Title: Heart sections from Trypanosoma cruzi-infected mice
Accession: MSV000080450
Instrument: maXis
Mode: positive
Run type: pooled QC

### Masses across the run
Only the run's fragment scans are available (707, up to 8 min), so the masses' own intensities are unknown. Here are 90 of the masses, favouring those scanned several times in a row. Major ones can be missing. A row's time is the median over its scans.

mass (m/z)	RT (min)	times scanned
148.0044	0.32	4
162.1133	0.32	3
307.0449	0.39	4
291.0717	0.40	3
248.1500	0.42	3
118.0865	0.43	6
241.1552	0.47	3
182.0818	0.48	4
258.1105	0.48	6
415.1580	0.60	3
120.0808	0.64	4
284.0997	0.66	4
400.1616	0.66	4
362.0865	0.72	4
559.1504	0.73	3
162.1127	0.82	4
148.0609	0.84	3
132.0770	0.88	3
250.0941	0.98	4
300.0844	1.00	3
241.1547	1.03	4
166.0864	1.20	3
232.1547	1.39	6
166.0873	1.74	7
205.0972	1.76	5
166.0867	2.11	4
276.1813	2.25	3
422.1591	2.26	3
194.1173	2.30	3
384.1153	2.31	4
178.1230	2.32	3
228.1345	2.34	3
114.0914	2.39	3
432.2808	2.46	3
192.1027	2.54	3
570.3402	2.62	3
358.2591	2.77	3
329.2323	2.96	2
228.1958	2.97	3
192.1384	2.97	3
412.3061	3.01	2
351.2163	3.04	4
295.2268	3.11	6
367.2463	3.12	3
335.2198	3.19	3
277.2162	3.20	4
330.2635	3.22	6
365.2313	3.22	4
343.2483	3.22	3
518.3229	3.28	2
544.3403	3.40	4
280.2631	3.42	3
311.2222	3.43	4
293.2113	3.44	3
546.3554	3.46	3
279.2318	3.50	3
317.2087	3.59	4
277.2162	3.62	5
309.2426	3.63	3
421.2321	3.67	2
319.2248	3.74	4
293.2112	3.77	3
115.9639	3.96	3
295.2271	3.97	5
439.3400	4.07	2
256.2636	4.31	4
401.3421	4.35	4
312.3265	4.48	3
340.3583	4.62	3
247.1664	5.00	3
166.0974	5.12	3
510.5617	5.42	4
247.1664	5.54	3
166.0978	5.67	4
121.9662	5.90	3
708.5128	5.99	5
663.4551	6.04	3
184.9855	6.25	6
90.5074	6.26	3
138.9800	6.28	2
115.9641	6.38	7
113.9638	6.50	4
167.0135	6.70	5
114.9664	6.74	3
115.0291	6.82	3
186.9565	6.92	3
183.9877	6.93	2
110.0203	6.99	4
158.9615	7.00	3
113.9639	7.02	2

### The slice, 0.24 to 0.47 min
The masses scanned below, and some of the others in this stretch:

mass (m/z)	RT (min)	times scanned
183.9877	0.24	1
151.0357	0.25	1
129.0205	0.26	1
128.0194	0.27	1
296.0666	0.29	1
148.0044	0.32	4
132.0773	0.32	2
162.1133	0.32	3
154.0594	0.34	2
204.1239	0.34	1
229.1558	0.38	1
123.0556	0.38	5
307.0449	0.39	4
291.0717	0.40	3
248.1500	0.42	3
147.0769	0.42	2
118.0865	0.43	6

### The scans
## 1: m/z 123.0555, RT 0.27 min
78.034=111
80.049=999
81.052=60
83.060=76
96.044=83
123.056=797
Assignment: [M+H]+ of C6H6N2O, probably Nicotinamide, NC(=O)c1cccnc1. Confidence 0.89.
Annotated peaks:
  78.034 C5H4N+ (loss of CH3NO)
  80.049 C5H6N+ (loss of HNCO)
  96.044 C5H6NO+ (loss of HCN)
  123.056 C6H7N2O+ (precursor)
Candidates for C6H6N2O [M+H]+, with the chance of each:
  Nicotinamide, NC(=O)c1cccnc1 (0.89)
  not listed (0.11)

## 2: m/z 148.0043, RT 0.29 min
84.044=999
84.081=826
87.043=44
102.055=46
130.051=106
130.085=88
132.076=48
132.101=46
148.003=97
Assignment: Tentative composition C2H7NNaO3S+. This ion alone may not settle the call. Some main peaks are unassigned, so the spectrum may be mixed.

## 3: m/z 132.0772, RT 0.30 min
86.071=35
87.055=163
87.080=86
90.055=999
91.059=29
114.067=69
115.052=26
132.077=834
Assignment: [M+H]+ of C4H9N3O2, probably Creatine, CN(CC(=O)O)C(=N)N. Confidence 0.86. Likely class: Carboxylic acids and derivatives.
Annotated peaks:
  87.055 C3H7N2O+ (loss of CH3NO)
  90.055 C3H8NO2+ (loss of CH2N2)
  114.067 C4H8N3O+ (loss of H2O)
  132.077 C4H10N3O2+ (precursor)
Candidates for C4H9N3O2 [M+H]+, with the chance of each:
  Creatine, CN(CC(=O)O)C(=N)N (0.86)
  not listed (0.14)

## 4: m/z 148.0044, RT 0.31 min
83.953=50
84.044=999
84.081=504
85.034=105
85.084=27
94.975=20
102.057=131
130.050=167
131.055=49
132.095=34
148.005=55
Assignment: Tentative composition C2H7NNaO3S+. This ion alone may not settle the call. Some main peaks are unassigned, so the spectrum may be mixed.

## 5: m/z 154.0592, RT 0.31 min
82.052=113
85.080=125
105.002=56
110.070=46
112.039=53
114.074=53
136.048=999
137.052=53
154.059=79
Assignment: Appears at about the same time as scan 3, and together they fit one molecule, C4H9N3O2, as [M+H]+ there and [M+Na]+ here. So this ion is probably C4H9N3NaO2+.
Annotated peaks:
  110.070 C3H9N3Na+ (loss of CO2)
  136.048 C4H7N3NaO+ (loss of H2O)
  154.059 C4H9N3NaO2+ (precursor)
Candidates for C4H9N3O2 [M+Na]+, with the chance of each:
  Creatine, CN(CC(=O)O)C(=N)N (0.37)
  triazinane-4-carboxylic acid, O=C(O)C1CCNNN1 (0.03)
  not listed (0.60)

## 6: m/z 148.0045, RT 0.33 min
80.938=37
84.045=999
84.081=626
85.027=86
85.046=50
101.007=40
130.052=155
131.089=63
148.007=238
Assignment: Tentative composition C2H7NNaO3S+. This ion alone may not settle the call. Some main peaks are unassigned, so the spectrum may be mixed.

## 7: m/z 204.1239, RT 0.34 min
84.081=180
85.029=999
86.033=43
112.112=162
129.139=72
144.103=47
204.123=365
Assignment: The ion is C9H18NO4+. Confidence 1.00.
Annotated peaks:
  84.081 C5H10N+ (loss of C4H8O4)
  85.029 C4H5O2+ (loss of C5H13NO2)
  112.112 C7H14N+ (loss of C2H4O4)
  144.103 C7H14NO2+ (loss of C2H4O2)
  204.123 C9H18NO4+ (precursor)

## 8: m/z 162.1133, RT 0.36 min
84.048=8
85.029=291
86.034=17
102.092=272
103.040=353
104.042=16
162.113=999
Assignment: The ion is C7H16NO3+. Confidence 1.00. Likely class: Organonitrogen compounds.
Annotated peaks:
  85.029 C4H5O2+
  102.092 C5H12NO+ (loss of C2H4O2)
  103.040 C4H7O3+ (loss of C3H9N)
  162.113 C7H16NO3+ (precursor)

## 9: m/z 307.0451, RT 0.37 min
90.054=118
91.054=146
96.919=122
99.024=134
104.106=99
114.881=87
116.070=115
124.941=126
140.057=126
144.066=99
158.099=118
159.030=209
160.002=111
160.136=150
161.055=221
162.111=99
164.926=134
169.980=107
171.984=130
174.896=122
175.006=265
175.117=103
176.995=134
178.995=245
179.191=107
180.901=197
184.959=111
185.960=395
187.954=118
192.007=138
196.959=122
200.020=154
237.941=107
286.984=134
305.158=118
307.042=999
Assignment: Low-mass fragments fit 144.066 C6H10NO3+, 91.054 C7H7+, 90.054 C3H8NO2+. No formula scored well. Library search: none.

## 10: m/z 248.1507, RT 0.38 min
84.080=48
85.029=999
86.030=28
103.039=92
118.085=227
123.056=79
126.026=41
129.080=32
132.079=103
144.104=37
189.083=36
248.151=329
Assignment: Tentatively the lipid CAR 4:0;O (C11H21NO5, [M+H]+). Confidence 0.57.
Annotated peaks:
  84.080 C5H10N+ (loss of C6H12O5)
  85.029 C4H5O2+ (loss of C7H17NO3)
  103.039 C4H7O3+ (loss of C7H15NO2)
  118.085 C5H12NO2+ (loss of C6H10O3)
  248.151 C11H22NO5+ (precursor)

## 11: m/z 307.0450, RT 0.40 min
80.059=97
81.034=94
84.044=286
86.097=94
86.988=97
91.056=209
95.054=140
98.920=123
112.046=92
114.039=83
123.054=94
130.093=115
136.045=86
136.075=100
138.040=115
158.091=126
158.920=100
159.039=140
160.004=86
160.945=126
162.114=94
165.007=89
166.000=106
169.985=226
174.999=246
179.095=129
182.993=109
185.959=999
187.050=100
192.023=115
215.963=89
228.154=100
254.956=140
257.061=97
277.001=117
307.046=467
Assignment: Low-mass fragments fit 86.097 C5H12N+, 84.044 C4H6NO+, 81.034 C5H5O+. No formula scored well. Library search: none.

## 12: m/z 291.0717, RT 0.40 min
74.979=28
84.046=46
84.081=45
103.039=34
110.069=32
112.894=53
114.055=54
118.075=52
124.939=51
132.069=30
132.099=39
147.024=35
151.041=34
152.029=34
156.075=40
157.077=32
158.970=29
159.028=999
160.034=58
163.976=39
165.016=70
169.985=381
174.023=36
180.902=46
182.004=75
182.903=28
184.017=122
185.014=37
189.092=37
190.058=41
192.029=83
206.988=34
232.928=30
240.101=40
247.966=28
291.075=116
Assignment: Tentatively Inosine, O=c1nc[nH]c2c1ncn2C1OC(CO)C(O)C1O (C10H12N4O5, [M+Na]+). This scan alone may not settle the call. Confidence 0.68.
Annotated peaks:
  84.081 C5H10N+
  114.055 C5H8NO2+ (loss of C5H4N3NaO3)
  159.028 C5H4N4NaO+ (loss of C5H8O4)
  190.058 C7H9N3NaO2+ (loss of C3H3NO3)
  192.029 C9H6NO4+ (loss of CH6N3NaO)
Candidates for C10H12N4O5 [M+Na]+, with the chance of each:
  Inosine, O=c1nc[nH]c2c1ncn2C1OC(CO)C(O)C1O (0.68)
  Allopurinol riboside, OCC1OC(n2ncc3c(O)ncnc32)C(O)C1O (0.04)
  not listed (0.28)

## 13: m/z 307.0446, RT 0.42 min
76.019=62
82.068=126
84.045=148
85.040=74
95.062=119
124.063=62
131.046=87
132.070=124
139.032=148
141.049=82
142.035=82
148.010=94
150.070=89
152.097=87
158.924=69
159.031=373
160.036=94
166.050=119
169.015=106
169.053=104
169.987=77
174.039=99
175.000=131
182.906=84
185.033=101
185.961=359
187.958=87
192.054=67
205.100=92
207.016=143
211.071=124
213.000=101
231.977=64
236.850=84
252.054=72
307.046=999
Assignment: Comes out with scan 12, and together they fit one molecule, C10H12N4O5, as [M+Na]+ there and [M+K]+ here. Going by this scan only: Low-mass fragments fit 85.040 C3H5N2O+, 84.045 C4H6NO+. No formula scored well. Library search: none.

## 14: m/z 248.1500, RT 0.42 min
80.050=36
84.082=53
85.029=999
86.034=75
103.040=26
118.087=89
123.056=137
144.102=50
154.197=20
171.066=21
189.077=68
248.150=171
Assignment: [M+H]+ of CAR 4:0;O, C11H21NO5 (rule-based lipid annotation). Only the carbons, unsaturation and extra oxygens of the chain are known.
Annotated peaks:
  84.082 C5H10N+ (loss of C6H12O5)
  85.029 C4H5O2+ (loss of C7H17NO3)
  118.087 C5H12NO2+ (loss of C6H10O3)
  144.102 C7H14NO2+ (loss of C4H8O3)
  189.077 C8H13O5+ (loss of C3H9N)
  248.150 C11H22NO5+ (precursor)

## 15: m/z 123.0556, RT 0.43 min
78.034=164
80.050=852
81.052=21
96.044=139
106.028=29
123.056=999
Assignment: The ion is C6H7N2O+. Confidence 1.00.
Annotated peaks:
  78.034 C5H4N+ (loss of CH3NO)
  80.050 C5H6N+ (loss of HNCO)
  96.044 C5H6NO+ (loss of HCN)
  123.056 C6H7N2O+ (precursor)

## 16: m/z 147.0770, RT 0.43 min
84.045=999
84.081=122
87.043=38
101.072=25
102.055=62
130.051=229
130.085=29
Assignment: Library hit: Glutamine; C5H10N2O3; [M+H]+; N=C(O)CCC(N)C(=O)O.
Annotated peaks:
  84.045 C4H6NO+ (loss of CH5NO2)
  101.072 C4H9N2O+ (loss of CH2O2)
  102.055 C4H8NO2+ (loss of CH3NO)
  130.051 C5H8NO3+ (loss of NH3)

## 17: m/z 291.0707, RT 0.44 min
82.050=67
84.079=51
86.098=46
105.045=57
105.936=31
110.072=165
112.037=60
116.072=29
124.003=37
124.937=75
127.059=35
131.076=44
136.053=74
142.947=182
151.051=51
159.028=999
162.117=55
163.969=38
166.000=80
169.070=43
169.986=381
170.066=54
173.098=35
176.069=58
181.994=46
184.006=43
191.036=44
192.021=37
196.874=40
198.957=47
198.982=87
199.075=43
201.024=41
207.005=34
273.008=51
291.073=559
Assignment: Tentatively Inosine, O=c1nc[nH]c2c1ncn2C1OC(CO)C(O)C1O (C10H12N4O5, [M+Na]+). Confidence 0.68. Likely class: Purine nucleosides. This scan alone may not settle the call.
Annotated peaks:
  105.045 C6H5N2+ (loss of C4H7N2NaO5)
  110.072 C5H8N3+ (loss of C5H4NNaO5)
  112.037 C3H7NNaO2+ (loss of C7H5N3O3)
  159.028 C5H4N4NaO+ (loss of C5H8O4)
  176.069 C8H11NNaO2+ (loss of C2HN3O3)
  291.073 C10H12N4NaO5+ (precursor)
Candidates for C10H12N4O5 [M+Na]+, with the chance of each:
  Inosine, O=c1nc[nH]c2c1ncn2C1OC(CO)C(O)C1O (0.68)
  Allopurinol riboside, OCC1OC(n2ncc3c(O)ncnc32)C(O)C1O (0.04)
  not listed (0.28)

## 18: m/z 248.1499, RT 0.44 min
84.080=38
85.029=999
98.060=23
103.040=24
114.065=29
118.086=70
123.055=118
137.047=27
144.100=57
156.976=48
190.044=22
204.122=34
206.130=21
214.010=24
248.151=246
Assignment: The ion is C11H22NO5+. This scan alone may not settle the call. Confidence 0.90.
Annotated peaks:
  85.029 C4H5O2+ (loss of C7H17NO3)
  118.086 C5H12NO2+ (loss of C6H10O3)
  248.151 C11H22NO5+ (precursor)

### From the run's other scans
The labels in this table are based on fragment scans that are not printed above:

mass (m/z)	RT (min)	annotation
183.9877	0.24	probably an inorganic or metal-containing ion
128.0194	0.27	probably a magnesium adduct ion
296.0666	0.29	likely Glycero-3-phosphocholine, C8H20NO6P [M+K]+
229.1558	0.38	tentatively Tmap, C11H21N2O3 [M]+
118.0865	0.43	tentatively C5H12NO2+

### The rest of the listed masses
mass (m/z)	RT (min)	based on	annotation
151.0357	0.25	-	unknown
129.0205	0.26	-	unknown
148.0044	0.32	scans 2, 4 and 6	tentatively C2H7NNaO3S+ (the spectrum may be mixed)
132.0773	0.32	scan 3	likely Creatine, C4H9N3O2 [M+H]+
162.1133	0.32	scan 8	C7H16NO3+
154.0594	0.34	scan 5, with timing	probably [M+Na]+ of the molecule that gives 132.0773 (likely Creatine)
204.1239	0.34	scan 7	C9H18NO4+
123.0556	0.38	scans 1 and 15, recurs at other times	likely Nicotinamide, C6H6N2O [M+H]+ (perhaps background, or a peak's tail)
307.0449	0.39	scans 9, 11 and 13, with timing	probably [M+K]+ of the molecule that gives 291.0717 (tentatively Inosine)
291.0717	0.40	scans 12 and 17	tentatively Inosine, C10H12N4O5 [M+Na]+
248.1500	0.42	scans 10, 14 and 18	CAR 4:0;O, C11H21NO5 [M+H]+
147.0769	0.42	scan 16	putatively Glutamine, C5H10N2O3 [M+H]+

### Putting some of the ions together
- At 0.32 min, 2 masses probably come from one molecule, likely Creatine (C4H9N3O2): 132.0773 [M+H]+ and 154.0594 [M+Na]+.
- At 0.40 min, 2 masses probably come from one molecule, tentatively Inosine (C10H12N4O5): 291.0717 [M+Na]+ and 307.0449 [M+K]+.